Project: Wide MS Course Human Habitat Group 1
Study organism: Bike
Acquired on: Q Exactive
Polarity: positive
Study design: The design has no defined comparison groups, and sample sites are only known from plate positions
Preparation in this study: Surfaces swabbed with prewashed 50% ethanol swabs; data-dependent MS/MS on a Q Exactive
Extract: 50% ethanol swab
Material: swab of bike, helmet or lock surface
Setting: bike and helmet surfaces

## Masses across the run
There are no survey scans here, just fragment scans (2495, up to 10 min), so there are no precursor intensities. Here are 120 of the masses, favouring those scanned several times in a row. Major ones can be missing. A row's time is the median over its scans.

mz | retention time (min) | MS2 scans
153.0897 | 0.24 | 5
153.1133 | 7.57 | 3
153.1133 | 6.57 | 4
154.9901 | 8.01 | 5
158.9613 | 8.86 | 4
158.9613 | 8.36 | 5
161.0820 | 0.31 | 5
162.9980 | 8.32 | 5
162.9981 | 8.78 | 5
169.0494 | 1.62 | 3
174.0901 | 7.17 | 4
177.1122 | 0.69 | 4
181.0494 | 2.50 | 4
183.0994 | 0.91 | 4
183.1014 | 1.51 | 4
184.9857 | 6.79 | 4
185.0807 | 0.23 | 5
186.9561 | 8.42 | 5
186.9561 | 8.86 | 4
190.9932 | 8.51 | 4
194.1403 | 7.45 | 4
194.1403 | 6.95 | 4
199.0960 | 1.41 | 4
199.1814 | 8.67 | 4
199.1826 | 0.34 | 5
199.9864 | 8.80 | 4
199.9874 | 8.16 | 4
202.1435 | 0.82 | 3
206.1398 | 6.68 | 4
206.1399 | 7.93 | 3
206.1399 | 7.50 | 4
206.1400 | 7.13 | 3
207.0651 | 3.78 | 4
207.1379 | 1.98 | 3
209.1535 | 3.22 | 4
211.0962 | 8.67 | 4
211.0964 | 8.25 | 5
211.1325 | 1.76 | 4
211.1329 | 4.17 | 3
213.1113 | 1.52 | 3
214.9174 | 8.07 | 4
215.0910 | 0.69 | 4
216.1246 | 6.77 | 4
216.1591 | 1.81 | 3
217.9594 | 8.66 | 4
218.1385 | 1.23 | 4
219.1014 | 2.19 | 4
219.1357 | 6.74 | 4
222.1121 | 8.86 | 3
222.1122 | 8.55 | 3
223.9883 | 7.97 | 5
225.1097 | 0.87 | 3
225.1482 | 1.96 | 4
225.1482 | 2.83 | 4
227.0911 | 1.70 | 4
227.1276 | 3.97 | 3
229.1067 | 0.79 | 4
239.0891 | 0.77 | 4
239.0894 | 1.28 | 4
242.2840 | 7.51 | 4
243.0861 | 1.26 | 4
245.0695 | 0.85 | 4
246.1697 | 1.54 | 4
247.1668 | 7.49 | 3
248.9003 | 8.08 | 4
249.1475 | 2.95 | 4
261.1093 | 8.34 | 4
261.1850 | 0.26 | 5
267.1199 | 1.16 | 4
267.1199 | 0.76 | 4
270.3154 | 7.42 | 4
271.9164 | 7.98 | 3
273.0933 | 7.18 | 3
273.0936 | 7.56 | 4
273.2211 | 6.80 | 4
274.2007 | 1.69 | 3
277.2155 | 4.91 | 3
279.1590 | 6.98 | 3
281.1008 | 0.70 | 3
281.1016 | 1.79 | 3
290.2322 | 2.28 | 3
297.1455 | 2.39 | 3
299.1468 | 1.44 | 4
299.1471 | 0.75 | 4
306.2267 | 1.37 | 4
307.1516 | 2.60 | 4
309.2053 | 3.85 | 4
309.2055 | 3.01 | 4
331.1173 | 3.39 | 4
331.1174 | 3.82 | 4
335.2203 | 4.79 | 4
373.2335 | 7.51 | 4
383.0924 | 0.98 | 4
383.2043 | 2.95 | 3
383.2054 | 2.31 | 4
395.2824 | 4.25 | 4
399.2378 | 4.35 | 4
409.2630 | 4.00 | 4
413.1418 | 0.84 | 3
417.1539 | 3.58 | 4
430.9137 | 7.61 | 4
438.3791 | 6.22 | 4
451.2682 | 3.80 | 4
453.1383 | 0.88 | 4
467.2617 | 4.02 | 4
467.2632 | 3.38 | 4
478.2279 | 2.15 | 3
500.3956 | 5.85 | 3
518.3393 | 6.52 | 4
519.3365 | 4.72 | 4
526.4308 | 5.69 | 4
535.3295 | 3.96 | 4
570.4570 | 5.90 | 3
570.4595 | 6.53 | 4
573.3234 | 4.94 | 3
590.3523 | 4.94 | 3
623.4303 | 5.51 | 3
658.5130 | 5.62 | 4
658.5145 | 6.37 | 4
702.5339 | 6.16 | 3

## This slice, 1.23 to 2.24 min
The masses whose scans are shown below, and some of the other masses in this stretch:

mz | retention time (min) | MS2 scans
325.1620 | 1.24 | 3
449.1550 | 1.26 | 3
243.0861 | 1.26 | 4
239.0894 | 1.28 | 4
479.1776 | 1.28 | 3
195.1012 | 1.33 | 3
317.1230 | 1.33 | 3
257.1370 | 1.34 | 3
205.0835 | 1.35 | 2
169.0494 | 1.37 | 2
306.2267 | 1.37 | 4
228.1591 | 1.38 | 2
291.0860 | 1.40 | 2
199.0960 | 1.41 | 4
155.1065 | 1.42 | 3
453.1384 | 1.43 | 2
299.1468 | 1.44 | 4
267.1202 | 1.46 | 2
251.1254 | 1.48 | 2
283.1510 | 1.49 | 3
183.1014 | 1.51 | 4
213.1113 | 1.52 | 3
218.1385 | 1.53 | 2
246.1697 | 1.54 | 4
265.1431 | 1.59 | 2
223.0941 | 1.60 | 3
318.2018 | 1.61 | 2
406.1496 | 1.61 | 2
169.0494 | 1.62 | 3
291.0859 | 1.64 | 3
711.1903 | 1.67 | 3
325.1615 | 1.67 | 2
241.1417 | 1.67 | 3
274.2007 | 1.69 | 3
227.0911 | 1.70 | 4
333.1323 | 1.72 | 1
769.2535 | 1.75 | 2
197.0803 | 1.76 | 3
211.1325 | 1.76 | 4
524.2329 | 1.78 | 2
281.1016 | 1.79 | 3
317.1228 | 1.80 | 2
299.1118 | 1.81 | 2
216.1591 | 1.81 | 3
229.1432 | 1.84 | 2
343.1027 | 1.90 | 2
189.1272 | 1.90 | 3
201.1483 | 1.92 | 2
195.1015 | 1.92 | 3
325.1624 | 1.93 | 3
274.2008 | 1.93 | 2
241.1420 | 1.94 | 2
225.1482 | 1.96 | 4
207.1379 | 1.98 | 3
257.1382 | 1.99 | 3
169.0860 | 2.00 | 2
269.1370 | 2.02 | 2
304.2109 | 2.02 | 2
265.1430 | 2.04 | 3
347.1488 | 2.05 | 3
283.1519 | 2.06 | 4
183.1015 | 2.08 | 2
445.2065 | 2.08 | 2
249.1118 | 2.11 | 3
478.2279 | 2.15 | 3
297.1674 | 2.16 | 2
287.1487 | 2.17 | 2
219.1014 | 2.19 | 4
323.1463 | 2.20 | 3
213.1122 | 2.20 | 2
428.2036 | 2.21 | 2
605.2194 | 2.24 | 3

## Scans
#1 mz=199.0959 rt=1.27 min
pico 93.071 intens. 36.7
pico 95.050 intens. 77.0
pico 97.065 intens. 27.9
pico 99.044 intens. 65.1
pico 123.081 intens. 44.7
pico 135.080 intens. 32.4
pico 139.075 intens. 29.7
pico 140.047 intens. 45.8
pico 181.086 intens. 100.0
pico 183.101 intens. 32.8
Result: Likely formula C10H14O4 ([M+H]+, ion C10H15O4+).
Assigned peaks: 181.086 C10H13O3+ (loss of H2O); 140.047 C7H8O3+•; 139.075 C8H11O2+ (loss of C2H4O2); 99.044 C5H7O2+; 97.065 C6H9O+; 95.050 C6H7O+

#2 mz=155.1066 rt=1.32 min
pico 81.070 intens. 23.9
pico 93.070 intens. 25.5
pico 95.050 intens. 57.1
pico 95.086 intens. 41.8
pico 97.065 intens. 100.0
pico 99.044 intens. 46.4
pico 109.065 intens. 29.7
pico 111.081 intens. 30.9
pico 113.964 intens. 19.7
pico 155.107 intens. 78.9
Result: Ion formula C9H15O2+; adduct and structure open.
Assigned peaks: 155.107 precursor; 111.081 C7H11O+ (loss of C2H4O); 109.065 C7H9O+ (loss of C2H6O); 99.044 C5H7O2+ (loss of C4H8); 97.065 C6H9O+ (loss of C3H6O); 95.086 C7H11+ (loss of C2H4O2); 95.050 C6H7O+ (loss of C3H8O); 93.070 C7H9+ (loss of C2H6O2); 81.070 C6H9+ (loss of C3H6O2)

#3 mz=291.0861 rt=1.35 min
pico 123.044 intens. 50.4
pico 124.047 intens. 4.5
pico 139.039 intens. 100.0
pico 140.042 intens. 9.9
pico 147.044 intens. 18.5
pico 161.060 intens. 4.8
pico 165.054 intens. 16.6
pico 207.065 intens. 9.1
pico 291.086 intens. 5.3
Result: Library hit: epicatechin; C15H14O6; [M+H]+; Oc1cc(O)c2c(c1)OC(c1ccc(O)c(O)c1)C(O)C2. Alternative with the same formula: 3`,4,4`,5,7-Pentahydroxyflavan (Oc1cc(O)c2c(c1)OC(c1ccc(O)c(O)c1)CC2O).
Assigned peaks: 291.086 precursor; 207.065 C11H11O4+ (loss of C4H4O2); 165.054 C9H9O3+; 161.060 C10H9O2+; 147.044 C9H7O2+; 139.039 C7H7O3+; 123.044 C7H7O2+

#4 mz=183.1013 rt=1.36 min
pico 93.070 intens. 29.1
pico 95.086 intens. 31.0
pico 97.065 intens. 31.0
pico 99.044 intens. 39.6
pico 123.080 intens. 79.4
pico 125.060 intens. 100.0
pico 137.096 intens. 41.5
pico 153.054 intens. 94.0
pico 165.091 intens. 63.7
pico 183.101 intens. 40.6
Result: Ion formula C10H15O3+; adduct and structure open.
Assigned peaks: 183.101 precursor; 165.091 C10H13O2+ (loss of H2O); 153.054 C8H9O3+ (loss of C2H6); 137.096 C9H13O+ (loss of CH2O2); 125.060 C7H9O2+ (loss of C3H6O); 99.044 C5H7O2+ (loss of C5H8O); 97.065 C6H9O+ (loss of C4H6O2); 95.086 C7H11+ (loss of C3H4O3); 93.070 C7H9+ (loss of C3H6O3)

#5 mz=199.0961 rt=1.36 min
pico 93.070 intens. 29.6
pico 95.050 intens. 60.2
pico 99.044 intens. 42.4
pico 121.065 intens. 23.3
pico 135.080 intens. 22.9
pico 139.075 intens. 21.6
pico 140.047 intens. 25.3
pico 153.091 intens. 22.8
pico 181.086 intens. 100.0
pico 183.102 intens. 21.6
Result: Likely formula C10H14O4 ([M+H]+, ion C10H15O4+).
Assigned peaks: 181.086 C10H13O3+ (loss of H2O); 140.047 C7H8O3+•; 139.075 C8H11O2+ (loss of C2H4O2); 121.065 C8H9O+ (loss of C2H6O3); 99.044 C5H7O2+; 95.050 C6H7O+; 93.070 C7H9+

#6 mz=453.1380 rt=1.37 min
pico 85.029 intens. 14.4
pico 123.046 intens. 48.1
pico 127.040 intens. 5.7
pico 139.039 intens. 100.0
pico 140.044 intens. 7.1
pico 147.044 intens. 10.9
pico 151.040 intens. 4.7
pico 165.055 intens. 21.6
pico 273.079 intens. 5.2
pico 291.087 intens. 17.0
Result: [M+H]+ of C21H24O11; a weak lead is Catechin 7-O-glucopyranoside, OCC1OC(Oc2cc(O)c3c(c2)OC(c2ccc(O)c(O)c2)C(O)C3)C(O)C(O)C1O or something close to it. Class: Flavonoids.
Assigned peaks: 291.087 C15H15O6+; 165.055 C9H9O3+; 147.044 C9H7O2+; 139.039 C7H7O3+; 85.029 C4H5O2+

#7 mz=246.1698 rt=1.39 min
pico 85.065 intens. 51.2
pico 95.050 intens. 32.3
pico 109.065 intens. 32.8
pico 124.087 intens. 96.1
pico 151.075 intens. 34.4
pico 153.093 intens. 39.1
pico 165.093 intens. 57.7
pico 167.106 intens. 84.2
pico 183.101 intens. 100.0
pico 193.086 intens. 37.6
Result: Likely formula C12H20O4 ([M+NH4]+, ion C12H24NO4+).

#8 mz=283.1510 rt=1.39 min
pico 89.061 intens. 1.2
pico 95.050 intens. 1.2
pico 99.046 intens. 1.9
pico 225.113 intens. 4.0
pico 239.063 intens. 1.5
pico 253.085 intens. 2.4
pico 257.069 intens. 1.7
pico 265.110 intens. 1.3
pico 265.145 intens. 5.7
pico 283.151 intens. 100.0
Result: Tentative composition C13H24NaO5+. A better scan would help confirm this.

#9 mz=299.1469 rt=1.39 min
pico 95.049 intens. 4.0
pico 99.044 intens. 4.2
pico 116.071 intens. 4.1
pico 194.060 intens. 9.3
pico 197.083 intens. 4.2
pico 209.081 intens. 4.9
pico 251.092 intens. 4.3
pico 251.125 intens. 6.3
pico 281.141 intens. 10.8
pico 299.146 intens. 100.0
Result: By mass alone: 116.071 C5H10NO2+, 99.044 C5H7O2+, 95.049 C6H7O+. Formula: undetermined. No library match.

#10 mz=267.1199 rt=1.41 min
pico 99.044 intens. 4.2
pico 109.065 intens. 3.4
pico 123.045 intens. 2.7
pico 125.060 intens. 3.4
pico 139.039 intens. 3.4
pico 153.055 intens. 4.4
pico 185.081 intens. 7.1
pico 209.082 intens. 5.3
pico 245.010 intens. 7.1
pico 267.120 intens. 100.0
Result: Ion formula C12H20NaO5+; adduct and structure open. This ion alone may not settle the call.

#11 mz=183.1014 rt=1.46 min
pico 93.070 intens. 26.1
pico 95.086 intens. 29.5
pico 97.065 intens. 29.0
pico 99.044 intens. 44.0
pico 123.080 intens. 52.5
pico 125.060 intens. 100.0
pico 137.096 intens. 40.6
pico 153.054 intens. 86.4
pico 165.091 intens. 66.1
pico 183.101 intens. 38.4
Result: Ion formula C10H15O3+; adduct and structure open.
Assigned peaks: 183.101 precursor; 165.091 C10H13O2+ (loss of H2O); 153.054 C8H9O3+ (loss of C2H6); 137.096 C9H13O+ (loss of CH2O2); 125.060 C7H9O2+ (loss of C3H6O); 99.044 C5H7O2+ (loss of C5H8O); 97.065 C6H9O+ (loss of C4H6O2); 95.086 C7H11+ (loss of C3H4O3); 93.070 C7H9+ (loss of C3H6O3)

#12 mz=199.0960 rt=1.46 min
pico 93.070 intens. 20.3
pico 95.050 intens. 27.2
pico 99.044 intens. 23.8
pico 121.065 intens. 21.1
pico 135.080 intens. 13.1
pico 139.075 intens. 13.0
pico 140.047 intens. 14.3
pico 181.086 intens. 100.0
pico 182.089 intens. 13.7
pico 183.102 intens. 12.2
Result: Ion formula C10H15O4+; adduct and structure open.
Assigned peaks: 181.086 C10H13O3+ (loss of H2O); 140.047 C7H8O3+•; 139.075 C8H11O2+ (loss of C2H4O2); 121.065 C8H9O+ (loss of C2H6O3); 99.044 C5H7O2+; 95.050 C6H7O+; 93.070 C7H9+

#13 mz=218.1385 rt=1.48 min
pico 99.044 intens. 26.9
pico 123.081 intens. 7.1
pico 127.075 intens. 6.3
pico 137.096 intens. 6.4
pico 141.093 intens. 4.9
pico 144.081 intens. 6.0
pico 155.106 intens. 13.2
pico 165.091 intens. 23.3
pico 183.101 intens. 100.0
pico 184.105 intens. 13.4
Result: Likely formula C10H16O4 ([M+NH4]+, ion C10H20NO4+).
Assigned peaks: 183.101 C10H15O3+ (loss of H2O + NH3); 165.091 C10H13O2+ (loss of 2 H2O + NH3); 155.106 C9H15O2+ (loss of CH5NO2); 137.096 C9H13O+; 127.075 C7H11O2+ (loss of C3H9NO2); 99.044 C5H7O2+
Structure candidates for C10H16O4 [M+NH4]+, most likely first: 6,9-dioxo-decanoic acid, CC(=O)CCC(=O)CCCCC(=O)O, p=0.18; something else, p=0.82

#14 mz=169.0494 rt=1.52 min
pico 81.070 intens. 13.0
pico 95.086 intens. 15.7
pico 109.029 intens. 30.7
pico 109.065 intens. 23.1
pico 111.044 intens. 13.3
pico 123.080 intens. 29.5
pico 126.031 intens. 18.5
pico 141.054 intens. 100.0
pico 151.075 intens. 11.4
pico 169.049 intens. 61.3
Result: Ion formula C8H9O4+; adduct and structure open.
Assigned peaks: 169.049 precursor; 141.054 C7H9O3+ (loss of CO); 126.031 C6H6O3+•; 111.044 C6H7O2+ (loss of C2H2O2); 109.029 C6H5O2+ (loss of C2H4O2); 81.070 C6H9+ (loss of C2O4)

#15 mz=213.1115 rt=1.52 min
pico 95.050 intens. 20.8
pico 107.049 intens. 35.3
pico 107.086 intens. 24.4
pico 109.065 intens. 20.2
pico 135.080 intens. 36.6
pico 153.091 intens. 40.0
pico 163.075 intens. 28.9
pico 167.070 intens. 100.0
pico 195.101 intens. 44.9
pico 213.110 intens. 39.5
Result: Ion formula C11H17O4+; adduct and structure open.
Assigned peaks: 213.110 precursor; 195.101 C11H15O3+ (loss of H2O); 167.070 C9H11O3+ (loss of C2H6O); 163.075 C10H11O2+; 109.065 C7H9O+; 107.086 C8H11+; 107.049 C7H7O+; 95.050 C6H7O+

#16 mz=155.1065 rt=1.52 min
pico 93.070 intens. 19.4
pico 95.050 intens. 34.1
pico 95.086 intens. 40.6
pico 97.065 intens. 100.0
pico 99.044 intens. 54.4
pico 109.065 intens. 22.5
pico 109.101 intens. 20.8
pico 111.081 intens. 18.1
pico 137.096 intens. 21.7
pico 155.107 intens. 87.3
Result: Ion formula C9H15O2+; adduct and structure open.
Assigned peaks: 155.107 precursor; 137.096 C9H13O+ (loss of H2O); 111.081 C7H11O+ (loss of C2H4O); 109.101 C8H13+ (loss of CH2O2); 109.065 C7H9O+ (loss of C2H6O); 99.044 C5H7O2+ (loss of C4H8); 97.065 C6H9O+ (loss of C3H6O); 95.086 C7H11+ (loss of C2H4O2); 95.050 C6H7O+ (loss of C3H8O); 93.070 C7H9+ (loss of C2H6O2)

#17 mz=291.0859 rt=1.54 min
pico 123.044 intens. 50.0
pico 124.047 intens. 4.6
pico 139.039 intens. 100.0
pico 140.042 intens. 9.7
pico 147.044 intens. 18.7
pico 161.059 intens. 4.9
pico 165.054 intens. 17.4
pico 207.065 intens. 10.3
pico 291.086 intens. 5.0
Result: Putatively epicatechin (C15H14O6, [M+H]+): Oc1cc(O)c2c(c1)OC(c1ccc(O)c(O)c1)C(O)C2 Ambiguous: 3`,4,4`,5,7-Pentahydroxyflavan (Oc1cc(O)c2c(c1)OC(c1ccc(O)c(O)c1)CC2O) fits too.
Assigned peaks: 291.086 precursor; 207.065 C11H11O4+ (loss of C4H4O2); 165.054 C9H9O3+; 161.059 C10H9O2+; 147.044 C9H7O2+; 139.039 C7H7O3+; 123.044 C7H7O2+

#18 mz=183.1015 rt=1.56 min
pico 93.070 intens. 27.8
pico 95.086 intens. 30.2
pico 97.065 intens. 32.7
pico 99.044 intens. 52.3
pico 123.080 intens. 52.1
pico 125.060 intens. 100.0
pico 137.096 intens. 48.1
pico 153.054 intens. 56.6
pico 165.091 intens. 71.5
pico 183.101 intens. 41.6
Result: Comes out with scan 13, and together they fit one molecule, C10H16O4, as [M+NH4]+ there and [M+H-H2O]+ here. The ion is then C10H15O3+.
Assigned peaks: 183.101 precursor; 165.091 C10H13O2+ (loss of H2O); 153.054 C8H9O3+ (loss of C2H6); 137.096 C9H13O+ (loss of CH2O2); 125.060 C7H9O2+ (loss of C3H6O); 99.044 C5H7O2+ (loss of C5H8O); 97.065 C6H9O+ (loss of C4H6O2); 95.086 C7H11+ (loss of C3H4O3); 93.070 C7H9+ (loss of C3H6O3)

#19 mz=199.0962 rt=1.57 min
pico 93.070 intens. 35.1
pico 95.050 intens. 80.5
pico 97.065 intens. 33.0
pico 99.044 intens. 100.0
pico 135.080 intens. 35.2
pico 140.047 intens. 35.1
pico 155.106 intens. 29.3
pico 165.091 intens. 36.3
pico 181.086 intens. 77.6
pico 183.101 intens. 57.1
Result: Likely formula C10H14O4 ([M+H]+, ion C10H15O4+).
Assigned peaks: 181.086 C10H13O3+ (loss of H2O); 155.106 C9H15O2+ (loss of CO2); 140.047 C7H8O3+•; 99.044 C5H7O2+; 97.065 C6H9O+; 95.050 C6H7O+; 93.070 C7H9+

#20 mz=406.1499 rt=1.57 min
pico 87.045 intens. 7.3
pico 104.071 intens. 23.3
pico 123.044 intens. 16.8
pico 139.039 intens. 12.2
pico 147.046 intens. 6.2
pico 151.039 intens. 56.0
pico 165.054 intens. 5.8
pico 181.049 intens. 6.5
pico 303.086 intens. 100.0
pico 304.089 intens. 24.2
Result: Likely formula C20H23NO8 ([M+H]+, ion C20H24NO8+). Class: Flavonoids.
Assigned peaks: 303.086 C16H15O6+; 181.049 C9H9O4+; 165.054 C9H9O3+; 151.039 C8H7O3+; 139.039 C7H7O3+; 123.044 C7H7O2+; 104.071 C4H10NO2+; 87.045 C4H7O2+
Structure candidates for C20H23NO8 [M+H]+, most likely first: O=C(O)CCCNCc1c(O)cc(O)c2c1OC(c1ccc(O)c(O)c1)C(O)C2 (in silico), p=0.20; something else, p=0.80

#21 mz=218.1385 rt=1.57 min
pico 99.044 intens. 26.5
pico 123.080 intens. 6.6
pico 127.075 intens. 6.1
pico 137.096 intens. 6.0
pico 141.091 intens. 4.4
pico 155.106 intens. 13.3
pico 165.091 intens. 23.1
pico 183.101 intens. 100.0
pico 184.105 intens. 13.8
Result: Likely formula C10H16O4 ([M+NH4]+, ion C10H20NO4+).
Assigned peaks: 183.101 C10H15O3+ (loss of H2O + NH3); 165.091 C10H13O2+ (loss of 2 H2O + NH3); 155.106 C9H15O2+ (loss of CH5NO2); 141.091 C8H13O2+ (loss of C2H7NO2); 137.096 C9H13O+; 127.075 C7H11O2+ (loss of C3H9NO2); 99.044 C5H7O2+
Structure candidates for C10H16O4 [M+NH4]+, most likely first: 6,9-dioxo-decanoic acid, CC(=O)CCC(=O)CCCCC(=O)O, p=0.18; something else, p=0.82

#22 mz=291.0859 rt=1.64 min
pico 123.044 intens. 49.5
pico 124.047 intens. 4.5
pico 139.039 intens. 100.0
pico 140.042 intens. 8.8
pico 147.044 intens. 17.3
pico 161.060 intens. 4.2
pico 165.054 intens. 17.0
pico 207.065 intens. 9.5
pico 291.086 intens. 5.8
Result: epicatechin, C15H14O6, [M+H]+, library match (level 2). SMILES Oc1cc(O)c2c(c1)OC(c1ccc(O)c(O)c1)C(O)C2 The isomer 3`,4,4`,5,7-Pentahydroxyflavan (Oc1cc(O)c2c(c1)OC(c1ccc(O)c(O)c1)CC2O) fits about as well.
Assigned peaks: 291.086 precursor; 207.065 C11H11O4+ (loss of C4H4O2); 165.054 C9H9O3+; 161.060 C10H9O2+; 147.044 C9H7O2+; 139.039 C7H7O3+; 123.044 C7H7O2+

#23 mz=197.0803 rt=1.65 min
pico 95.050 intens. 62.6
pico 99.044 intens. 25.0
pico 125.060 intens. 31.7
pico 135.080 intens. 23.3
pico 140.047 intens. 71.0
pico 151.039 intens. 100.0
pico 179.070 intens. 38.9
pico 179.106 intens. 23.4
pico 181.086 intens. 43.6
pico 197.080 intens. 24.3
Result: Ion formula C10H13O4+; adduct and structure open.
Assigned peaks: 197.080 precursor; 179.070 C10H11O3+ (loss of H2O); 151.039 C8H7O3+ (loss of C2H6O); 140.047 C7H8O3+•; 125.060 C7H9O2+ (loss of C3H4O2); 99.044 C5H7O2+ (loss of C5H6O2); 95.050 C6H7O+

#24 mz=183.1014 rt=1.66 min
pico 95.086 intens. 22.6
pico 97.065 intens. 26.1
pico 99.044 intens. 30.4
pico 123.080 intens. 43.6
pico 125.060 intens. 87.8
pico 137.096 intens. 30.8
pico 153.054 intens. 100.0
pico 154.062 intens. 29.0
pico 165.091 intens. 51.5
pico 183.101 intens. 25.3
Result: Elutes with scan 13, and the two masses fit one molecule, C10H16O4, as [M+NH4]+ there and [M+H-H2O]+ here. The ion is then C10H15O3+.
Assigned peaks: 183.101 precursor; 165.091 C10H13O2+ (loss of H2O); 154.062 C8H10O3+•; 153.054 C8H9O3+ (loss of C2H6); 137.096 C9H13O+ (loss of CH2O2); 125.060 C7H9O2+ (loss of C3H6O); 99.044 C5H7O2+ (loss of C5H8O); 97.065 C6H9O+ (loss of C4H6O2); 95.086 C7H11+ (loss of C3H4O3)

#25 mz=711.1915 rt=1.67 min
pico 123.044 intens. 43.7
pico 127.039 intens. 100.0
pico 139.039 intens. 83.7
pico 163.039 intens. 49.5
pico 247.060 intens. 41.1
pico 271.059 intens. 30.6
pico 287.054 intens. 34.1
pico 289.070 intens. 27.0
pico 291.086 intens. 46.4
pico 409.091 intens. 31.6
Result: Likely formula C35H34O16 ([M+H]+, ion C35H35O16+).
Assigned peaks: 409.091 C22H17O8+; 291.086 C15H15O6+; 289.070 C15H13O6+; 287.054 C15H11O6+; 271.059 C15H11O5+; 247.060 C13H11O5+; 163.039 C9H7O3+; 139.039 C7H7O3+; 127.039 C6H7O3+; 123.044 C7H7O2+
Structure candidates for C35H34O16 [M+H]+, most likely first: Oc1cc(O)c2c(c1)OC(c1ccc(O)c(O)c1)C(OC1OCC(O)C(O)C1O)C2c1c(O)cc(O)c2c1OC(c1ccc(O)c(O)c1)C(O)C2 (in silico), p=0.16; Oc1cc(O)c2c(c1)OC(c1ccc(O)c(O)c1)C(O)C2c1c(OC2OCC(O)C(O)C2O)cc(O)c2c1OC(c1ccc(O)c(O)c1)C(O)C2, p=0.06; something else, p=0.78

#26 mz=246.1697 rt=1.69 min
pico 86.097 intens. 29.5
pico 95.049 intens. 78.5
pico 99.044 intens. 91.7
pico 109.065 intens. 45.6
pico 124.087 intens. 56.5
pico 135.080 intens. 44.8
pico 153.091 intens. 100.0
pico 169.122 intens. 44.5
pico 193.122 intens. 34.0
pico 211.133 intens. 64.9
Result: Ion formula C12H24NO4+; adduct and structure open.
Assigned peaks: 211.133 C12H19O3+ (loss of H2O + NH3); 193.122 C12H17O2+ (loss of 2 H2O + NH3); 169.122 C10H17O2+ (loss of C2H7NO2); 109.065 C7H9O+; 99.044 C5H7O2+; 95.049 C6H7O+

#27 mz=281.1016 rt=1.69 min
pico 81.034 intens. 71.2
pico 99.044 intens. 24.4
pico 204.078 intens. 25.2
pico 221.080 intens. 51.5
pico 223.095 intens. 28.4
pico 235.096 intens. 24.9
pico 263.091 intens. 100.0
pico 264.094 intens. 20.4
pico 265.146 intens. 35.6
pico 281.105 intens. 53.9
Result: Tentative composition C14H17O6+.
Assigned peaks: 281.105 precursor; 263.091 C14H15O5+ (loss of H2O); 235.096 C13H15O4+ (loss of CH2O2); 221.080 C12H13O4+ (loss of C2H4O2); 204.078 C12H12O3+•; 99.044 C5H7O2+; 81.034 C5H5O+

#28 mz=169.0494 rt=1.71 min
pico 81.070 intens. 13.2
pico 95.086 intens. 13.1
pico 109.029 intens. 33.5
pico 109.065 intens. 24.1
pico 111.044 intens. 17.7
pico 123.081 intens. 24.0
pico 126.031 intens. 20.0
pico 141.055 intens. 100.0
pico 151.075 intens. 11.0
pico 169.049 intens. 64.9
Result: Ion formula C8H9O4+; adduct and structure open.
Assigned peaks: 169.049 precursor; 141.055 C7H9O3+ (loss of CO); 126.031 C6H6O3+•; 111.044 C6H7O2+ (loss of C2H2O2); 109.029 C6H5O2+ (loss of C2H4O2); 81.070 C6H9+ (loss of C2O4)

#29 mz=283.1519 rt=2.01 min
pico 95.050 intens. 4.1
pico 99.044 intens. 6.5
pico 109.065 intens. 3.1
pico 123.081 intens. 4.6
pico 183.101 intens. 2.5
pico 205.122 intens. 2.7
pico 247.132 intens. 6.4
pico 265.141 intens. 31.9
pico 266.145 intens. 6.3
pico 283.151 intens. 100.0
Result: Likely formula C13H24O5 ([M+Na]+, ion C13H24NaO5+). A better scan would help confirm this.
Assigned peaks: 283.151 precursor; 265.141 C13H22NaO4+ (loss of H2O); 205.122 C13H17O2+; 183.101 C10H15O3+; 109.065 C7H9O+; 99.044 C5H7O2+; 95.050 C6H7O+

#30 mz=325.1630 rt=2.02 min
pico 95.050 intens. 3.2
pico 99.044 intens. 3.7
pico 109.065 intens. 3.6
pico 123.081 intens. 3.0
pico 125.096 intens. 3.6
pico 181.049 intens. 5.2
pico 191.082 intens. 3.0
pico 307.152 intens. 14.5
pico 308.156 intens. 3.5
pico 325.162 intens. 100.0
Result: Tentative composition C15H26NaO6+. A better scan would help confirm this.
Assigned peaks: 325.162 precursor; 307.152 C15H24NaO5+ (loss of H2O); 109.065 C7H9O+; 99.044 C5H7O2+; 95.050 C6H7O+

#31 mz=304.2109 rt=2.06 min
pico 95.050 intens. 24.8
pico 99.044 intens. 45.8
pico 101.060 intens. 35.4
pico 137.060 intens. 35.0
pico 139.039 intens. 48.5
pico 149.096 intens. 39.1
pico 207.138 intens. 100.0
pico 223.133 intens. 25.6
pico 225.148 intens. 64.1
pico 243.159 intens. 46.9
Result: Likely formula C15H26O5 ([M+NH4]+, ion C15H30NO5+). A better scan would help confirm this.
Assigned peaks: 243.159 C13H23O4+ (loss of C2H7NO); 225.148 C13H21O3+; 223.133 C13H19O3+; 207.138 C13H19O2+; 139.039 C7H7O3+; 137.060 C8H9O2+; 101.060 C5H9O2+; 99.044 C5H7O2+; 95.050 C6H7O+

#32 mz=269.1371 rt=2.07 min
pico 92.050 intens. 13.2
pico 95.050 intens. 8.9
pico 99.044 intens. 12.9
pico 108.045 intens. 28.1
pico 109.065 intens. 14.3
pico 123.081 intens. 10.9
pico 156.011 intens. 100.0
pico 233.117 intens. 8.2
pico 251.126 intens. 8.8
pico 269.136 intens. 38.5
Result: Tentative composition C14H21O5+. A better scan would help confirm this. Much of the strong signal is not assigned to this ion.

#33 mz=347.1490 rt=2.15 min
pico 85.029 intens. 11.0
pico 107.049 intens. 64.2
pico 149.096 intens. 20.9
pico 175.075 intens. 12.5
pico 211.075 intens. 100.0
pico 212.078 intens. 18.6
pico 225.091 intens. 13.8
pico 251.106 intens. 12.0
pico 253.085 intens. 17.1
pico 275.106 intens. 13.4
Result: [M+H]+ of C19H22O6; a weak lead is Oc1ccc2cc1-c1cc(ccc1O)CC(O)C(O)CC(O)C(O)C2 or something close to it.
Assigned peaks: 275.106 C19H15O2+; 253.085 C16H13O3+; 251.106 C17H15O2+; 225.091 C15H13O2+; 211.075 C14H11O2+; 175.075 C11H11O2+; 107.049 C7H7O+; 85.029 C4H5O2+
Structure candidates for C19H22O6 [M+H]+, most likely first: Oc1ccc2cc1-c1cc(ccc1O)CC(O)C(O)CC(O)C(O)C2, p=0.35; Oc1ccc2cc1-c1cc(ccc1O)CC(O)C(O)C(O)CC(O)C2, p=0.10; something else, p=0.55

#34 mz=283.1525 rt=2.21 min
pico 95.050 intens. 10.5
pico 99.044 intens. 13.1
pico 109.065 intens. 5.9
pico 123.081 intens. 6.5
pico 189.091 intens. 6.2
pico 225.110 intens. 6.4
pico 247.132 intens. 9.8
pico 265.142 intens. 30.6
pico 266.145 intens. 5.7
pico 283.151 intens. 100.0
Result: Mass differences fit H2O to 265.142, 2 H2O to 247.132. By mass alone: 109.065 C7H9O+, 99.044 C5H7O2+, 95.050 C6H7O+. Formula: undetermined. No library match.

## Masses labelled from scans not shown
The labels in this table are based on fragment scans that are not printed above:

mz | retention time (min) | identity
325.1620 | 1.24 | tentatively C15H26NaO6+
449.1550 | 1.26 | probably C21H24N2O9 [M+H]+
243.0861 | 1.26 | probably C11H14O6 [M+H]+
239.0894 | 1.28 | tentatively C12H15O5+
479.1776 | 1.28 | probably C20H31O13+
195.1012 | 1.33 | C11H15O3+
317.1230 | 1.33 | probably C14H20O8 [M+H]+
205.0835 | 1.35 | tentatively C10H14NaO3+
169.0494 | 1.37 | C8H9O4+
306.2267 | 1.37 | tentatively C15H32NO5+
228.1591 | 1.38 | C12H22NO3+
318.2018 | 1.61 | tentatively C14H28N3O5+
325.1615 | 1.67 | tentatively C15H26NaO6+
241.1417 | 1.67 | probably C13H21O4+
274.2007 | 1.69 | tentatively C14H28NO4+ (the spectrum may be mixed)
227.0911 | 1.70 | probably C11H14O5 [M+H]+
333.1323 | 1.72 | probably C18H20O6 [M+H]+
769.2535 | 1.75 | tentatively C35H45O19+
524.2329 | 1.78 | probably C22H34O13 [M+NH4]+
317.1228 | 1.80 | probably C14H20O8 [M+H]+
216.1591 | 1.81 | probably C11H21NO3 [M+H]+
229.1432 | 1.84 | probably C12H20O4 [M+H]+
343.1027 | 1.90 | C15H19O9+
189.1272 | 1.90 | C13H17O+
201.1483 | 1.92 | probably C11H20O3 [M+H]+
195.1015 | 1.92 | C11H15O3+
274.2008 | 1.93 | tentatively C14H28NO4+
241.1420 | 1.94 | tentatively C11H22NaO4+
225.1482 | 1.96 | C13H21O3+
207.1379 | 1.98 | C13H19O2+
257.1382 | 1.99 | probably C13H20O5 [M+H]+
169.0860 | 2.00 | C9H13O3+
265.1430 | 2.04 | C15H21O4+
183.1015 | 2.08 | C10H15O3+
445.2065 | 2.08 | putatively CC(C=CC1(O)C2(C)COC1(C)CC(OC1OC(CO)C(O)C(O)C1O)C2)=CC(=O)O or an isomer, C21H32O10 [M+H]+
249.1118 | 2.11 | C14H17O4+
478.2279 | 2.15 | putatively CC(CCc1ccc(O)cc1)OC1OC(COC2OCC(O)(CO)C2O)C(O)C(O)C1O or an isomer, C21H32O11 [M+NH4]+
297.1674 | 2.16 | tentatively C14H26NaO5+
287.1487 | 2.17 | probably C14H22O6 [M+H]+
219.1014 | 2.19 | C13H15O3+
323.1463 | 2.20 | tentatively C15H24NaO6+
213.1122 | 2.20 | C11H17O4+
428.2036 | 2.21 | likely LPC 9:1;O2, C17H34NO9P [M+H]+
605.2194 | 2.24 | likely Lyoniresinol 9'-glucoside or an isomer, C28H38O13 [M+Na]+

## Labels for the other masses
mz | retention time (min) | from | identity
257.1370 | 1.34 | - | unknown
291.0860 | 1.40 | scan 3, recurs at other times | putatively epicatechin or an isomer, C15H14O6 [M+H]+ (perhaps background, or a peak's tail)
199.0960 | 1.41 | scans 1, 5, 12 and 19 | probably C10H14O4 [M+H]+
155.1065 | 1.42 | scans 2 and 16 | C9H15O2+
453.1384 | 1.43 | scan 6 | tentatively Catechin 7-O-glucopyranoside or an isomer, C21H24O11 [M+H]+
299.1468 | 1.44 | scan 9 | unknown
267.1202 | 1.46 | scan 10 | probably C12H20NaO5+
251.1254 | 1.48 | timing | probably [M+Na]+ of the molecule that gives 246.1697 (C12H20O4)
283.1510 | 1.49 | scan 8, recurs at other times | tentatively C13H24NaO5+ (perhaps background, or a peak's tail)
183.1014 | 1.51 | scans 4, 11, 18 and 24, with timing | probably [M+H-H2O]+ of the molecule that gives 218.1385 (C10H16O4)
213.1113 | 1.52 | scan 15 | C11H17O4+
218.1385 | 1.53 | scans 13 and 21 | probably C10H16O4 [M+NH4]+
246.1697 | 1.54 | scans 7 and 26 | probably C12H20O4 [M+NH4]+
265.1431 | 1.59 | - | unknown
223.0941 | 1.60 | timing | probably [M+Na]+ of the molecule that gives 218.1385 (C10H16O4)
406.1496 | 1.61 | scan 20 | probably C20H23NO8 [M+H]+
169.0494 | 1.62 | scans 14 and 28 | C8H9O4+
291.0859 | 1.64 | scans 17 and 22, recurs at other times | putatively epicatechin or an isomer, C15H14O6 [M+H]+ (perhaps background, or a peak's tail)
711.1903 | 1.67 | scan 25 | probably C35H34O16 [M+H]+
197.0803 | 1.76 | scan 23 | C10H13O4+
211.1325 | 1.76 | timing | probably [M+H-H2O]+ of the molecule that gives 229.1432 (C12H20O4)
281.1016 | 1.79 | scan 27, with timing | probably [M+H-2H2O]+ of the molecule that gives 317.1228 (C14H20O8)
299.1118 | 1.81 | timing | probably [M+H-H2O]+ of the molecule that gives 317.1228 (C14H20O8)
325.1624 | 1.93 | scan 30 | tentatively C15H26NaO6+
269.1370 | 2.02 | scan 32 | tentatively C14H21O5+ (the spectrum may be mixed)
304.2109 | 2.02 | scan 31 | probably C15H26O5 [M+NH4]+
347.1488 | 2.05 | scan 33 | tentatively Oc1ccc2cc1-c1cc(ccc1O)CC(O)C(O)CC(O)C(O)C2 or an isomer, C19H22O6 [M+H]+
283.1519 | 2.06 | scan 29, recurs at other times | probably C13H24O5 [M+Na]+ (perhaps background, or a peak's tail)

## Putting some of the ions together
- At 1.53 min, 3 masses probably come from one molecule, C10H16O4: 218.1385 [M+NH4]+, 223.0941 [M+Na]+ and 183.1014 [M+H-H2O]+.
- At 1.54 min, 2 masses probably come from one molecule, C12H20O4: 246.1697 [M+NH4]+ and 251.1254 [M+Na]+.
- At 1.80 min, 3 masses probably come from one molecule, C14H20O8: 317.1228 [M+H]+, 299.1118 [M+H-H2O]+ and 281.1016 [M+H-2H2O]+.
- At 1.84 min, 2 masses probably come from one molecule, C12H20O4: 229.1432 [M+H]+ and 211.1325 [M+H-H2O]+.